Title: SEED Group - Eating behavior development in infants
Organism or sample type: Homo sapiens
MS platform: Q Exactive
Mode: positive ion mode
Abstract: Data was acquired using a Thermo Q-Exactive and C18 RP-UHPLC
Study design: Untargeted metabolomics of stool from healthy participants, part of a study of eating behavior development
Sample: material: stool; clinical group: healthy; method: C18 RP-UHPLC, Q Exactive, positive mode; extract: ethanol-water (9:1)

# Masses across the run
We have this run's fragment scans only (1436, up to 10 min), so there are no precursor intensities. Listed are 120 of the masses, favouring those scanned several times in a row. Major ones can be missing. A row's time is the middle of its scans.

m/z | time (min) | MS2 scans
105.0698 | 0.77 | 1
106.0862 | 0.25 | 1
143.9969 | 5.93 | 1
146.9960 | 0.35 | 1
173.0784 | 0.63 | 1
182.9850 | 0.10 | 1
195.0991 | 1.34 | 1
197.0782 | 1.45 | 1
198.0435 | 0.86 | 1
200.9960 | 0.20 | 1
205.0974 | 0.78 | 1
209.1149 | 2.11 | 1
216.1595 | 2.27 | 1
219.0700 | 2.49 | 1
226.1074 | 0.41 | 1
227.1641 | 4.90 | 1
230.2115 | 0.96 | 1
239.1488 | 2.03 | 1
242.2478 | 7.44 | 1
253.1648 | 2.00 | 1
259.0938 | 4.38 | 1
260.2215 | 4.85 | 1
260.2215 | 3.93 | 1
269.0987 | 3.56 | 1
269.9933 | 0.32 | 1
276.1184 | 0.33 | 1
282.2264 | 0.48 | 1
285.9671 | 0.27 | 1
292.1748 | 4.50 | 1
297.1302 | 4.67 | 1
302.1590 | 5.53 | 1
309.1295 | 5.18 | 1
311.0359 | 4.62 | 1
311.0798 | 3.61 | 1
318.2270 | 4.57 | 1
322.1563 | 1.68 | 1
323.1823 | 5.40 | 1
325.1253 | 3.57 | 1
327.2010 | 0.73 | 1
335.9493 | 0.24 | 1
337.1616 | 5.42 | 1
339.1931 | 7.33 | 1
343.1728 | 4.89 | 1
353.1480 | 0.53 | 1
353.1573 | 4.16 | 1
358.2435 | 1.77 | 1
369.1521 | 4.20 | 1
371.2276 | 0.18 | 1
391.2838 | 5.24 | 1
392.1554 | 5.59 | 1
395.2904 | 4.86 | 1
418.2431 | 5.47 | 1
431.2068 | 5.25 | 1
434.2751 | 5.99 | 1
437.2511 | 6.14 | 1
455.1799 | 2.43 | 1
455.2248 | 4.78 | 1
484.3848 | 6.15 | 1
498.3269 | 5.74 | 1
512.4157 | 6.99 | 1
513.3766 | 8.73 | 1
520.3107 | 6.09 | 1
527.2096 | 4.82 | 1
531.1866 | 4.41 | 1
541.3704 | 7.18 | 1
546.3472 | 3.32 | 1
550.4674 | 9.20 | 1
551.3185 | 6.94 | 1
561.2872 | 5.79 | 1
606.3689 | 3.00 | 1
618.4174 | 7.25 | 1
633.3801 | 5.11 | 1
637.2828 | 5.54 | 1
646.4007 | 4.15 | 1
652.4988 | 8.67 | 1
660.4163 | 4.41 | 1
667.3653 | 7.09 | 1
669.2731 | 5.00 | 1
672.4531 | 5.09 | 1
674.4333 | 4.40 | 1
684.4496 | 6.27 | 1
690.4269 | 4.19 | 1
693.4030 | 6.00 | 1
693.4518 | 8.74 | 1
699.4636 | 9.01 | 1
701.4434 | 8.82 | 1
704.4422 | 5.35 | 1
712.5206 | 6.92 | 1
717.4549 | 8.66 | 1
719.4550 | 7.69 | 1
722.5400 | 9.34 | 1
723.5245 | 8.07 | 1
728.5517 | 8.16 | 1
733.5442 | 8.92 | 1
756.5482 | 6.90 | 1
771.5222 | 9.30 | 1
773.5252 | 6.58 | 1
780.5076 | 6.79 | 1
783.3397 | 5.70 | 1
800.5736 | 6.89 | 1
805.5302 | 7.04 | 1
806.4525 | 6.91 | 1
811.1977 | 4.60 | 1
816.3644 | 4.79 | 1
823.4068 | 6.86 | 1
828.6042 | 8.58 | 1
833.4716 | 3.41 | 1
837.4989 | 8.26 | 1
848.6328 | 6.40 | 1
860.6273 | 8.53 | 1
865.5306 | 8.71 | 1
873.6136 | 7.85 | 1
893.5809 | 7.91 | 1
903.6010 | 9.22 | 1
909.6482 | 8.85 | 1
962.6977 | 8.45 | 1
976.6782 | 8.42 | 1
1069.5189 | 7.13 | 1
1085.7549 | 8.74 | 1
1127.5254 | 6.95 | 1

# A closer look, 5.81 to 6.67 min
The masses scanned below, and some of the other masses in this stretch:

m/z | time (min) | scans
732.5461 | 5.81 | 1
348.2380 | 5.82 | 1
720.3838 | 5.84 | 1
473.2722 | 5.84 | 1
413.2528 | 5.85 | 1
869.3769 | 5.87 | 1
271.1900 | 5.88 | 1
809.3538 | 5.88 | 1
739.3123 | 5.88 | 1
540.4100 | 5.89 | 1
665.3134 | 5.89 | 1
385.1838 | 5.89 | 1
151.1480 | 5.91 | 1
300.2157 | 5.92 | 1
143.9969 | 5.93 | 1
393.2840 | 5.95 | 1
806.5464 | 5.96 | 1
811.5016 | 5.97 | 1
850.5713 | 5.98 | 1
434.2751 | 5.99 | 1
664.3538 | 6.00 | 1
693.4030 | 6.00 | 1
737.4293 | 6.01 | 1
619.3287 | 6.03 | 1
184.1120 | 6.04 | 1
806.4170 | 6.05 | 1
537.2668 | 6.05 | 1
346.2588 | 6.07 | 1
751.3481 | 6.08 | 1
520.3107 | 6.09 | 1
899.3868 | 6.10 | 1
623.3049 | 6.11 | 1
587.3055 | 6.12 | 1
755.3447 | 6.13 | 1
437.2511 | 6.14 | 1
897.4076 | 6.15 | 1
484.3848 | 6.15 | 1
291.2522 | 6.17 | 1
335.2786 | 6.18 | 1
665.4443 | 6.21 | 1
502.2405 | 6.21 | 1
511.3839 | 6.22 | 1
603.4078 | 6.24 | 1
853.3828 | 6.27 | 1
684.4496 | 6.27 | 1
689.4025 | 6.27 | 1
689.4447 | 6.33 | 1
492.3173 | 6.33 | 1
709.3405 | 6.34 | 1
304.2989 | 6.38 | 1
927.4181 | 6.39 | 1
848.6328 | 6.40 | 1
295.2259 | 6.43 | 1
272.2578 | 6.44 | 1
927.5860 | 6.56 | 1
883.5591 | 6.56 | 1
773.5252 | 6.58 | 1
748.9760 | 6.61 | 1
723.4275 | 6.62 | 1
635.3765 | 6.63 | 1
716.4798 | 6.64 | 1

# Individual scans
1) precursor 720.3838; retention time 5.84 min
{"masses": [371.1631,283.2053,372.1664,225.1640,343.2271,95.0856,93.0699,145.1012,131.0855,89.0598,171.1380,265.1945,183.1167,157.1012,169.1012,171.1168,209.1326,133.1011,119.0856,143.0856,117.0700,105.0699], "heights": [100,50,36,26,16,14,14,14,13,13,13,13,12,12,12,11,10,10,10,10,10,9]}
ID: Low-mass fragments fit 171.1380 C10H19O2+, 171.1168 C13H15+, 169.1012 C13H13+, 157.1012 C12H13+, 145.1012 C11H13+, 143.0856 C11H11+, 131.0855 C10H11+, 119.0856 C9H11+, 117.0700 C9H9+, 105.0699 C8H9+, 95.0856 C7H11+, 93.0699 C7H9+, 89.0598 C4H9O2+.

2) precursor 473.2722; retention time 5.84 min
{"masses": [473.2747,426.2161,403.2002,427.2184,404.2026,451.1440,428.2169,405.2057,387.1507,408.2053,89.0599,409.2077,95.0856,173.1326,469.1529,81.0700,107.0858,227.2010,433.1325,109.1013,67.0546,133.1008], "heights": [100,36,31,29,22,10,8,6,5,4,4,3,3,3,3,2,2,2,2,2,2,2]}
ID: Ion formula C22H42NaO9+; adduct and structure open. A better scan would help confirm this.

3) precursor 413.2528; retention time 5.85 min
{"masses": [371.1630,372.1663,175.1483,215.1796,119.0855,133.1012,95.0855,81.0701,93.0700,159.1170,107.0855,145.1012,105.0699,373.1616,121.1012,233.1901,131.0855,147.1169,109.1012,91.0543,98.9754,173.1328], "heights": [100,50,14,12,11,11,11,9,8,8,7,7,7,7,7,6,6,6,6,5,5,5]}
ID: Best ion formula, uncertain: C22H37O7+. Another ion of the same compound would help confirm this. Some main peaks are unassigned, so the spectrum may be mixed.

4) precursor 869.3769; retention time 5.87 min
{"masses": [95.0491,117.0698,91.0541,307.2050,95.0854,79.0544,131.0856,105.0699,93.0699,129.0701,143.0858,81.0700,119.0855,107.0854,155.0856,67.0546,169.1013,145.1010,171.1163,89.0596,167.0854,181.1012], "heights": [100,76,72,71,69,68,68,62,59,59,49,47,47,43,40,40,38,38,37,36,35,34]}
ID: Best ion formula, uncertain: C40H62NaO19+. The call may need more than this one scan. (p = 0.62).
Annotated peaks: 67.0546 C5H7+ | 79.0544 C6H7+ | 81.0700 C6H9+ | 89.0596 C4H9O2+ | 91.0541 C7H7+ | 93.0699 C7H9+ | 95.0491 C6H7O+ | 95.0854 C7H11+ | 105.0699 C8H9+ | 107.0854 C8H11+ | 117.0698 C9H9+ | 119.0855 C9H11+ | 129.0701 C10H9+ | 131.0856 C10H11+ | 143.0858 C11H11+ | 145.1010 C11H13+ | 155.0856 C12H11+ | 167.0854 C13H11+ | 169.1013 C13H13+ | 171.1163 C13H15+ | 181.1012 C14H13+ | 307.2050 C22H27O+

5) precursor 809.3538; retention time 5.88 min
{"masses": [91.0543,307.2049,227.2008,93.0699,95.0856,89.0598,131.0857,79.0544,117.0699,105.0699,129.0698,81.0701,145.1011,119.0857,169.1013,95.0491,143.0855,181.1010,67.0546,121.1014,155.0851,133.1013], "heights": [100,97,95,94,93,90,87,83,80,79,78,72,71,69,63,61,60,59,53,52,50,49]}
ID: Low-mass fragments fit 169.1013 C13H13+, 155.0851 C12H11+, 145.1011 C11H13+, 143.0855 C11H11+, 131.0857 C10H11+, 129.0698 C10H9+, 121.1014 C9H13+, 119.0857 C9H11+, 117.0699 C9H9+, 105.0699 C8H9+, 95.0856 C7H11+, 95.0491 C6H7O+, 93.0699 C7H9+, 91.0543 C7H7+, 89.0598 C4H9O2+, 81.0701 C6H9+, 79.0544 C6H7+, 67.0546 C5H7+.

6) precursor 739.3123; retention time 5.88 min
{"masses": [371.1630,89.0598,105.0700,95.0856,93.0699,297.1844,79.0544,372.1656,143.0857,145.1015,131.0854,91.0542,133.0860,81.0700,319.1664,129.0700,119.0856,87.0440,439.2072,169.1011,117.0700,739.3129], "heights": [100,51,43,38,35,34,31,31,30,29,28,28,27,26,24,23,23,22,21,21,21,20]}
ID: Tentative formulas, best first: C31H51N2O18+ 0.55. Assuming C31H51N2O18+: peaks explained: 439.2072 C21H31N2O8+, 371.1630 C25H23O3+, 319.1664 C17H23N2O4+, 297.1844 C20H25O2+, 169.1011 C13H13+, 145.1015 C11H13+, 143.0857 C11H11+, 131.0854 C10H11+, 129.0700 C10H9+, 119.0856 C9H11+, 117.0700 C9H9+, 105.0700 C8H9+, 95.0856 C7H11+, 93.0699 C7H9+, 91.0542 C7H7+, 89.0598 C4H9O2+, 87.0440 C4H7O2+, 81.0700 C6H9+, 79.0544 C6H7+.

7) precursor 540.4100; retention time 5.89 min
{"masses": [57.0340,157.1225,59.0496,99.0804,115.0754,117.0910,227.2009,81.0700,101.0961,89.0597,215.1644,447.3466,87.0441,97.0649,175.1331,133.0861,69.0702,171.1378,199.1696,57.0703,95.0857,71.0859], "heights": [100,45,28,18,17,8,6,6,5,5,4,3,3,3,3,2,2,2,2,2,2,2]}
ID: C27H58NO9+; most likely C27H54O9 as [M+NH4]+. No structure assigned. (p = 0.88).
Possible structures for C27H54O9 [M+NH4]+ (probability): C=CCOCC(C)OCC(C)OCC(C)OCC(C)OCC(C)OCC(C)OCC(C)OCC(C)O (in silico) 0.19 | C=CCOC(C)COC(C)COC(C)COC(C)COC(C)COC(C)COC(C)COC(C)CO (in silico) 0.03 | not listed 0.78
Annotated peaks: 57.0340 C3H5O+ | 59.0496 C3H7O+ | 81.0700 C6H9+ | 89.0597 C4H9O2+ | 99.0804 C6H11O+ | 101.0961 C6H13O+ | 115.0754 C6H11O2+ | 117.0910 C6H13O2+ | 157.1225 C9H17O2+ | 227.2009 C14H27O2+

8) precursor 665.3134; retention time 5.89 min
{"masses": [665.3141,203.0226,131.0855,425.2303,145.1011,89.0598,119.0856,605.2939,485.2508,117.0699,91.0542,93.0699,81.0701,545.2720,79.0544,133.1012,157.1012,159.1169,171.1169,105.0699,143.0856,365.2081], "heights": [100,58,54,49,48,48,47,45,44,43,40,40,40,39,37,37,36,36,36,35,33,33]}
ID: C32H50NaO13+; most likely C32H50O13 as [M+Na]+. No structure assigned. Another ion of the same compound would help confirm this. (p = 0.80).
Annotated peaks: 79.0544 C6H7+ | 81.0701 C6H9+ | 89.0598 C4H9O2+ | 91.0542 C7H7+ | 93.0699 C7H9+ | 105.0699 C8H9+ | 117.0699 C9H9+ | 119.0856 C9H11+ | 131.0855 C10H11+ | 143.0856 C11H11+ | 145.1011 C11H13+ | 157.1012 C12H13+ | 159.1169 C12H15+ | 171.1169 C13H15+ | 365.2081 C22H30NaO3+ | 425.2303 C24H34NaO5+ | 485.2508 C26H38NaO7+ | 545.2720 C28H42NaO9+ | 605.2939 C30H46NaO11+ loss of C2H4O2 | 665.3141 C32H50NaO13+ precursor

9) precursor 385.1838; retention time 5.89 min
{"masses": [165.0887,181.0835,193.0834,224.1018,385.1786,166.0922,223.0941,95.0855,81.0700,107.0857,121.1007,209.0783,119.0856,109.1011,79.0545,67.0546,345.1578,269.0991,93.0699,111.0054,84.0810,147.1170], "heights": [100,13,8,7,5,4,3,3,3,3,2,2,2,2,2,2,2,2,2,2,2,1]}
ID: Best ion formula, uncertain: C17H30NaO8+. The call may need more than this one scan. (p = 0.53).
Annotated peaks: 165.0887 C8H14NaO2+ | 181.0835 C8H14NaO3+ | 193.0834 C9H14NaO3+

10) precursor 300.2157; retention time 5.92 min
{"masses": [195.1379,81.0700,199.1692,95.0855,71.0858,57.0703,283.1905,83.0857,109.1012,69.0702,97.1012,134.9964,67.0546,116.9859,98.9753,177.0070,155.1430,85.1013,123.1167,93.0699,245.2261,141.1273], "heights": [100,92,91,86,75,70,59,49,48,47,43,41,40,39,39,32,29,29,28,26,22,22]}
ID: C16H30NO4+; most likely C16H26O4 as [M+NH4]+. No structure assigned. (p = 0.76).
Annotated peaks: 57.0703 C4H9+ | 67.0546 C5H7+ | 69.0702 C5H9+ | 71.0858 C5H11+ | 81.0700 C6H9+ | 83.0857 C6H11+ | 85.1013 C6H13+ | 93.0699 C7H9+ | 95.0855 C7H11+ | 97.1012 C7H13+ | 109.1012 C8H13+ | 123.1167 C9H15+ | 141.1273 C9H17O+ | 155.1430 C10H19O+ | 195.1379 C12H19O2+ | 199.1692 C12H23O2+ | 283.1905 C16H27O4+ loss of NH3

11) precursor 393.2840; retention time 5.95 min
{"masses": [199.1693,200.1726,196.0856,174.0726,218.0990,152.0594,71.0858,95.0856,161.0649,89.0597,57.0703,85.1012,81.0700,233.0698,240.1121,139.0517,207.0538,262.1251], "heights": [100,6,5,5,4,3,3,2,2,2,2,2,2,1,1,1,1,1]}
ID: Tentatively CCCCCCCCCC(=O)OCCOCCOCCOCCOCCO (C20H40O7, [M+H]+). (p = 0.66).
Possible structures for C20H40O7 [M+H]+ (probability): CCCCCCCCCC(=O)OCCOCCOCCOCCOCCO 0.66 | not listed 0.34
Annotated peaks: 199.1693 C12H23O2+

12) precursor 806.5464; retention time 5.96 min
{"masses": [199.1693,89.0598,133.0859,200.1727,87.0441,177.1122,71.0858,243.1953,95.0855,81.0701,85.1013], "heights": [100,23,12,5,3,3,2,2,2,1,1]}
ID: [M+NH4]+ of C38H76O16, probably CCCCCCCCCC(=O)OCCOCCOCCOCCOCCOCCOCCOCCOCCOCCOCCOCCOCCOCCO. (p = 0.73). Class: Fatty Acyls.
Possible structures for C38H76O16 [M+NH4]+ (probability): CCCCCCCCCC(=O)OCCOCCOCCOCCOCCOCCOCCOCCOCCOCCOCCOCCOCCOCCO 0.73 | not listed 0.27
Annotated peaks: 89.0598 C4H9O2+ | 199.1693 C12H23O2+

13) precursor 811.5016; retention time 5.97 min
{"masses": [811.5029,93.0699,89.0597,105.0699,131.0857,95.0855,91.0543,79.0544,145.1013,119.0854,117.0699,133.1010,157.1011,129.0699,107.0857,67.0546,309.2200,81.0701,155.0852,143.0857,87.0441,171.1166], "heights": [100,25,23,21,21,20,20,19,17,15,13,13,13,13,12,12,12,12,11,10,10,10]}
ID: Appears at about the same time as scan 12, and together they fit one molecule, C38H76O16, as [M+NH4]+ there and [M+Na]+ here. Tentatively CCCCCCCCCC(=O)OCCOCCOCCOCCOCCOCCOCCOCCOCCOCCOCCOCCOCCOCCO (C38H76O16, [M+Na]+). Another ion of the same compound would help confirm this. (p = 0.66).
Annotated peaks: 67.0546 C5H7+ | 79.0544 C6H7+ | 81.0701 C6H9+ | 87.0441 C4H7O2+ | 89.0597 C4H9O2+ | 91.0543 C7H7+ | 93.0699 C7H9+ | 95.0855 C7H11+ | 105.0699 C8H9+ | 107.0857 C8H11+ | 117.0699 C9H9+ | 119.0854 C9H11+ | 129.0699 C10H9+ | 131.0857 C10H11+ | 143.0857 C11H11+ | 145.1013 C11H13+ | 155.0852 C12H11+ | 157.1011 C12H13+ | 171.1166 C13H15+ | 811.5029 C38H76NaO16+ precursor

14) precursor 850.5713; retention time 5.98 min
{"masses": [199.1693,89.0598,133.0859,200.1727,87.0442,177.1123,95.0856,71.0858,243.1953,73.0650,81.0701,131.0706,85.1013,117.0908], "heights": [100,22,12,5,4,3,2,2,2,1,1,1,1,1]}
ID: Tentatively CCCCCCCCCC(=O)OCCOCCOCCOCCOCCOCCOCCOCCOCCOCCOCCOCCOCCOCCOCCO (C40H80O17, [M+NH4]+). (p = 0.68). Class: Fatty Acyls.
Possible structures for C40H80O17 [M+NH4]+ (probability): CCCCCCCCCC(=O)OCCOCCOCCOCCOCCOCCOCCOCCOCCOCCOCCOCCOCCOCCOCCO 0.68 | not listed 0.32
Annotated peaks: 87.0442 C4H7O2+ | 89.0598 C4H9O2+ | 199.1693 C12H23O2+

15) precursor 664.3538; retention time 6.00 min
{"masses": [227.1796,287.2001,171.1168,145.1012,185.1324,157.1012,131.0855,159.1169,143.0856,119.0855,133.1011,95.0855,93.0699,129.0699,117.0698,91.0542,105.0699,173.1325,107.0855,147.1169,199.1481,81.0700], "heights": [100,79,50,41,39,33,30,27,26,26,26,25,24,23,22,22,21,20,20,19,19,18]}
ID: Tentative formulas, best first: C31H54NO14+ 0.74. Top candidate: [M+NH4]+ of C31H50O14. Assuming C31H54NO14+: assigned ions: 287.2001 C19H27O2+, 227.1796 C17H23+, 199.1481 C15H19+, 185.1324 C14H17+, 173.1325 C13H17+, 171.1168 C13H15+, 159.1169 C12H15+, 157.1012 C12H13+, 147.1169 C11H15+, 145.1012 C11H13+, 143.0856 C11H11+, 131.0855 C10H11+, 129.0699 C10H9+, 119.0855 C9H11+, 117.0698 C9H9+, 107.0855 C8H11+, 105.0699 C8H9+, 95.0855 C7H11+, 93.0699 C7H9+, 91.0542 C7H7+, 81.0700 C6H9+.

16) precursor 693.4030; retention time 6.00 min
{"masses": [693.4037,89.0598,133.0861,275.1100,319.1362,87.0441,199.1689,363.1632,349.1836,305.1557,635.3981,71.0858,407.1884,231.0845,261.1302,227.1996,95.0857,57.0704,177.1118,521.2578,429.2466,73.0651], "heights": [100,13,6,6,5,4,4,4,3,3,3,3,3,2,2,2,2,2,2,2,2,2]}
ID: Tentatively CCCCCCCCCC(=O)OCCOCCOCCOCCOCCOCCOCCOCCOCCOCCOCC(=O)O (C32H62O14, [M+Na]+). (p = 0.58).
Possible structures for C32H62O14 [M+Na]+ (probability): CCCCCCCCCC(=O)OCCOCCOCCOCCOCCOCCOCCOCCOCCOCCOCC(=O)O 0.58 | not listed 0.42
Annotated peaks: 57.0704 C4H9+ | 71.0858 C5H11+ | 73.0651 C4H9O+ | 87.0441 C4H7O2+ | 89.0598 C4H9O2+ | 95.0857 C7H11+ | 177.1118 C8H17O4+ | 199.1689 C12H23O2+ | 227.1996 C14H27O2+ | 231.0845 C8H16NaO6+ | 261.1302 C10H22NaO6+ | 275.1100 C10H20NaO7+ | 319.1362 C12H24NaO8+ | 349.1836 C14H30NaO8+ | 363.1632 C14H28NaO9+ | 407.1884 C16H32NaO10+ | 429.2466 C20H38NaO8+ | 521.2578 C22H42NaO12+ | 693.4037 C32H62NaO14+ precursor

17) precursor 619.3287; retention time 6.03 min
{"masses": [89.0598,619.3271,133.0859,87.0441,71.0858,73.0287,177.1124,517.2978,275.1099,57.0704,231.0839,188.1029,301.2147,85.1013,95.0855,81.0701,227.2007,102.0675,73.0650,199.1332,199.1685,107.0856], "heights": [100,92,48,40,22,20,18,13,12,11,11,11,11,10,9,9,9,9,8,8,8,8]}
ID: Low-mass fragments fit 107.0856 C8H11+, 95.0855 C7H11+, 89.0598 C4H9O2+, 87.0441 C4H7O2+, 85.1013 C6H13+, 81.0701 C6H9+, 73.0650 C4H9O+, 73.0287 C3H5O2+, 71.0858 C5H11+, 57.0704 C4H9+.

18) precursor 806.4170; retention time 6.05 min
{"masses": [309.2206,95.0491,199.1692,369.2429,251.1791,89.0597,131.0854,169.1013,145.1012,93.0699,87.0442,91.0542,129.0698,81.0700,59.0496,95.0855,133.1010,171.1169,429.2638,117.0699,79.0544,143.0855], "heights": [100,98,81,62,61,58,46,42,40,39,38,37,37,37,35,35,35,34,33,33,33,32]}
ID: Low-mass fragments fit 171.1169 C13H15+, 169.1013 C13H13+, 145.1012 C11H13+, 143.0855 C11H11+, 131.0854 C10H11+, 129.0698 C10H9+, 117.0699 C9H9+, 95.0855 C7H11+, 95.0491 C6H7O+, 93.0699 C7H9+, 91.0542 C7H7+, 89.0597 C4H9O2+, 87.0442 C4H7O2+, 81.0700 C6H9+, 79.0544 C6H7+, 59.0496 C3H7O+.

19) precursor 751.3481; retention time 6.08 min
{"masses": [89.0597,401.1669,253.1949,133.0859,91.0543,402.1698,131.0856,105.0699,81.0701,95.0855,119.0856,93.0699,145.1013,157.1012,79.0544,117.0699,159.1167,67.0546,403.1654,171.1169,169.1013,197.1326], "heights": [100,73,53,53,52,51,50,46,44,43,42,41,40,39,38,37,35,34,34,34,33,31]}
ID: Low-mass fragments fit 171.1169 C13H15+, 169.1013 C13H13+, 159.1167 C12H15+, 157.1012 C12H13+, 145.1013 C11H13+, 131.0856 C10H11+, 119.0856 C9H11+, 117.0699 C9H9+, 105.0699 C8H9+, 95.0855 C7H11+, 93.0699 C7H9+, 91.0543 C7H7+, 89.0597 C4H9O2+, 81.0701 C6H9+, 79.0544 C6H7+, 67.0546 C5H7+. Tentative formulas, best first: C33H55N2O17+ 0.18.

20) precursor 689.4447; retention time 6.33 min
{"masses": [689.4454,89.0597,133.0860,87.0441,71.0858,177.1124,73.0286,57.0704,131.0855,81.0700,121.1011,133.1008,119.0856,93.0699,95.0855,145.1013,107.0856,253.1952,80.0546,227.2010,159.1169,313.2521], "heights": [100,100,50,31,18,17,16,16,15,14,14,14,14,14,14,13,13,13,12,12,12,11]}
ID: Best ion formula, uncertain: C34H66NaO12+. Another ion of the same compound would help confirm this. (p = 0.73).
Annotated peaks: 57.0704 C4H9+ | 71.0858 C5H11+ | 73.0286 C3H5O2+ | 81.0700 C6H9+ | 87.0441 C4H7O2+ | 89.0597 C4H9O2+ | 93.0699 C7H9+ | 95.0855 C7H11+ | 107.0856 C8H11+ | 119.0856 C9H11+ | 121.1011 C9H13+ | 131.0855 C10H11+ | 145.1013 C11H13+ | 159.1169 C12H15+ | 177.1124 C8H17O4+ | 227.2010 C14H27O2+ | 253.1952 C19H25+ | 313.2521 C22H33O+ | 689.4454 C34H66NaO12+ precursor

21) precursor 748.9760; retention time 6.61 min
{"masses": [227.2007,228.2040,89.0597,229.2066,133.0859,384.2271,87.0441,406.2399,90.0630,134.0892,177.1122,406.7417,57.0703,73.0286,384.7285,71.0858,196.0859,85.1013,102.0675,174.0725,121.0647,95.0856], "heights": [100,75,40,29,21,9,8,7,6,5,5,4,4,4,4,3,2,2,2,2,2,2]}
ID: Low-mass fragments fit 89.0597 C4H9O2+, 87.0441 C4H7O2+.

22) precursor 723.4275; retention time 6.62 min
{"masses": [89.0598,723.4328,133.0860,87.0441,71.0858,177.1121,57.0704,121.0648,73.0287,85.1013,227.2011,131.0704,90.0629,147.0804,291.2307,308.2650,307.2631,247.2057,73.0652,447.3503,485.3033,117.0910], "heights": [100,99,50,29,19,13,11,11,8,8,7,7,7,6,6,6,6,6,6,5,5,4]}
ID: Best ion formula, uncertain: C37H64NaO12+. Another ion of the same compound would help confirm this. (p = 0.54).
Annotated peaks: 57.0704 C4H9+ | 71.0858 C5H11+ | 73.0287 C3H5O2+ | 73.0652 C4H9O+ | 85.1013 C6H13+ | 87.0441 C4H7O2+ | 89.0598 C4H9O2+ | 117.0910 C6H13O2+ | 121.0648 C8H9O+ | 131.0704 C6H11O3+ | 147.0804 C10H11O+ | 177.1121 C8H17O4+ | 227.2011 C14H27O2+ | 247.2057 C17H27O+ | 307.2631 C20H35O2+ | 723.4328 C37H64NaO12+ precursor

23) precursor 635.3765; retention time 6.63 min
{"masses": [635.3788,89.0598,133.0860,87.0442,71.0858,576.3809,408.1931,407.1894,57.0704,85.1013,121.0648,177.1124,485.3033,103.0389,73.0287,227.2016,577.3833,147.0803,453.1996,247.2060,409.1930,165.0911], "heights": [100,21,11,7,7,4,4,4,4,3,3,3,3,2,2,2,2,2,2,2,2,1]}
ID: Low-mass fragments fit 121.0648 C8H9O+, 103.0389 C4H7O3+, 89.0598 C4H9O2+, 87.0442 C4H7O2+, 85.1013 C6H13+, 73.0287 C3H5O2+, 71.0858 C5H11+, 57.0704 C4H9+.

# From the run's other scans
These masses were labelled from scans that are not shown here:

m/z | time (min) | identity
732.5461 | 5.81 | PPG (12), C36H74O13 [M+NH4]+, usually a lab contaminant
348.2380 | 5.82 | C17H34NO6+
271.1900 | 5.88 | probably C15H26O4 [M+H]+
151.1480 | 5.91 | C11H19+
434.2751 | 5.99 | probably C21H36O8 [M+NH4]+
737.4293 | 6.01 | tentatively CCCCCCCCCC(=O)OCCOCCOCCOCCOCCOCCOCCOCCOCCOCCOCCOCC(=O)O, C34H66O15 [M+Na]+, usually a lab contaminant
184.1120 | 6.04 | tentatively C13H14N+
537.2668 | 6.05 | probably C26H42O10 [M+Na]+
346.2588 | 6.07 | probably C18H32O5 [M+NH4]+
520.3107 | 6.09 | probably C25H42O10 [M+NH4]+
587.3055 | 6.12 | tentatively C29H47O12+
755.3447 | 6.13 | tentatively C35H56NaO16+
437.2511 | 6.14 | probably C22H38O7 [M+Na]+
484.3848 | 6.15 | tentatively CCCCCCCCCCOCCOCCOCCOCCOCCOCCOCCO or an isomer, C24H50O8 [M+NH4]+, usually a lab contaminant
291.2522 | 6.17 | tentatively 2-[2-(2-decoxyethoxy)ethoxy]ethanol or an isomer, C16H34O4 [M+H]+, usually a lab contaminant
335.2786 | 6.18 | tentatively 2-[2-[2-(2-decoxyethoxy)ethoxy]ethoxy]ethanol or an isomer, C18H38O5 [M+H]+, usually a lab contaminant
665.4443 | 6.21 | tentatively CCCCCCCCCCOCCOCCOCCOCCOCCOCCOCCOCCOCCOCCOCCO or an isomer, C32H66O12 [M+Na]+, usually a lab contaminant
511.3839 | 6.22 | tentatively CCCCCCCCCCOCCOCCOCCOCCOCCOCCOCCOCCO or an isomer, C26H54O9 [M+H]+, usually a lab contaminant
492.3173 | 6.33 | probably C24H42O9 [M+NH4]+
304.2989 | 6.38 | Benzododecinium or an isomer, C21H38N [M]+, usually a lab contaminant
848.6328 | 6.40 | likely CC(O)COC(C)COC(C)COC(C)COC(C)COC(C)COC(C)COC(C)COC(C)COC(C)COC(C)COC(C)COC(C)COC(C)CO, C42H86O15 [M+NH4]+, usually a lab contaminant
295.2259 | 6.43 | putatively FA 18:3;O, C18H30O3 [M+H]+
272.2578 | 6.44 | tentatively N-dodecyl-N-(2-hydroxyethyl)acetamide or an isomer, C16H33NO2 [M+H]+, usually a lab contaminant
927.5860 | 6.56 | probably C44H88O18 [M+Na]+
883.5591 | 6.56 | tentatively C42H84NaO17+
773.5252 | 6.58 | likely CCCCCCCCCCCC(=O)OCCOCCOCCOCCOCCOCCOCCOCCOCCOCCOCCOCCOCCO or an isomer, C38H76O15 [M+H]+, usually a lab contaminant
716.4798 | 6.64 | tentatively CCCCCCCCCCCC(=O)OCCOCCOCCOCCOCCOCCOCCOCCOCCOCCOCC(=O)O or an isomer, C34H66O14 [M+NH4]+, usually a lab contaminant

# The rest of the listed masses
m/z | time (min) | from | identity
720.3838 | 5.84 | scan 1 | unknown
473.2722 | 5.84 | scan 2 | probably C22H42NaO9+
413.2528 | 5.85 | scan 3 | tentatively C22H37O7+ (the spectrum may be mixed)
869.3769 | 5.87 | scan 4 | tentatively C40H62NaO19+
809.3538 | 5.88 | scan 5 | unknown
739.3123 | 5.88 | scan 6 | unknown
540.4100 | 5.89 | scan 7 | probably C27H54O9 [M+NH4]+
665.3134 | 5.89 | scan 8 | probably C32H50O13 [M+Na]+
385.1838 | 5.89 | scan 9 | tentatively C17H30NaO8+
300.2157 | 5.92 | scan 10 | probably C16H26O4 [M+NH4]+
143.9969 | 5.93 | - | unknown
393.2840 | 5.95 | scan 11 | tentatively CCCCCCCCCC(=O)OCCOCCOCCOCCOCCO, C20H40O7 [M+H]+, usually a lab contaminant
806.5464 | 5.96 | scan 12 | likely CCCCCCCCCC(=O)OCCOCCOCCOCCOCCOCCOCCOCCOCCOCCOCCOCCOCCOCCO, C38H76O16 [M+NH4]+, usually a lab contaminant
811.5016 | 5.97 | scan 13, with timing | probably [M+Na]+ of the molecule that gives 806.5464 (C38H76O16), usually a lab contaminant
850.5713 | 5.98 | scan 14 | tentatively CCCCCCCCCC(=O)OCCOCCOCCOCCOCCOCCOCCOCCOCCOCCOCCOCCOCCOCCOCCO, C40H80O17 [M+NH4]+, usually a lab contaminant
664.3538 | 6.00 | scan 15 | unknown
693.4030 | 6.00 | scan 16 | tentatively CCCCCCCCCC(=O)OCCOCCOCCOCCOCCOCCOCCOCCOCCOCCOCC(=O)O, C32H62O14 [M+Na]+, usually a lab contaminant
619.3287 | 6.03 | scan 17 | unknown
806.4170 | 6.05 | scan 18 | unknown
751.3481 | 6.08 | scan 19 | unknown
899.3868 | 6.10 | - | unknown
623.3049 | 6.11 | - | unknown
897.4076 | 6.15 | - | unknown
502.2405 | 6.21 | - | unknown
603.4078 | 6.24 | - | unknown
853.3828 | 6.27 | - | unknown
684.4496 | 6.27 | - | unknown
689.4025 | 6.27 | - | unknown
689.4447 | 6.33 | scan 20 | tentatively C34H66NaO12+
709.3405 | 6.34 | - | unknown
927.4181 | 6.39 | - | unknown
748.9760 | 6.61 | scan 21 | unknown
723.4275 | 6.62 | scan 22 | tentatively C37H64NaO12+
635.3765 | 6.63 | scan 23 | unknown

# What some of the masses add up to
- At 5.96 min, 2 masses probably come from one molecule, likely CCCCCCCCCC(=O)OCCOCCOCCOCCOCCOCCOCCOCCOCCOCCOCCOCCOCCOCCO (C38H76O16), usually a lab contaminant: 806.5464 [M+NH4]+ and 811.5016 [M+Na]+.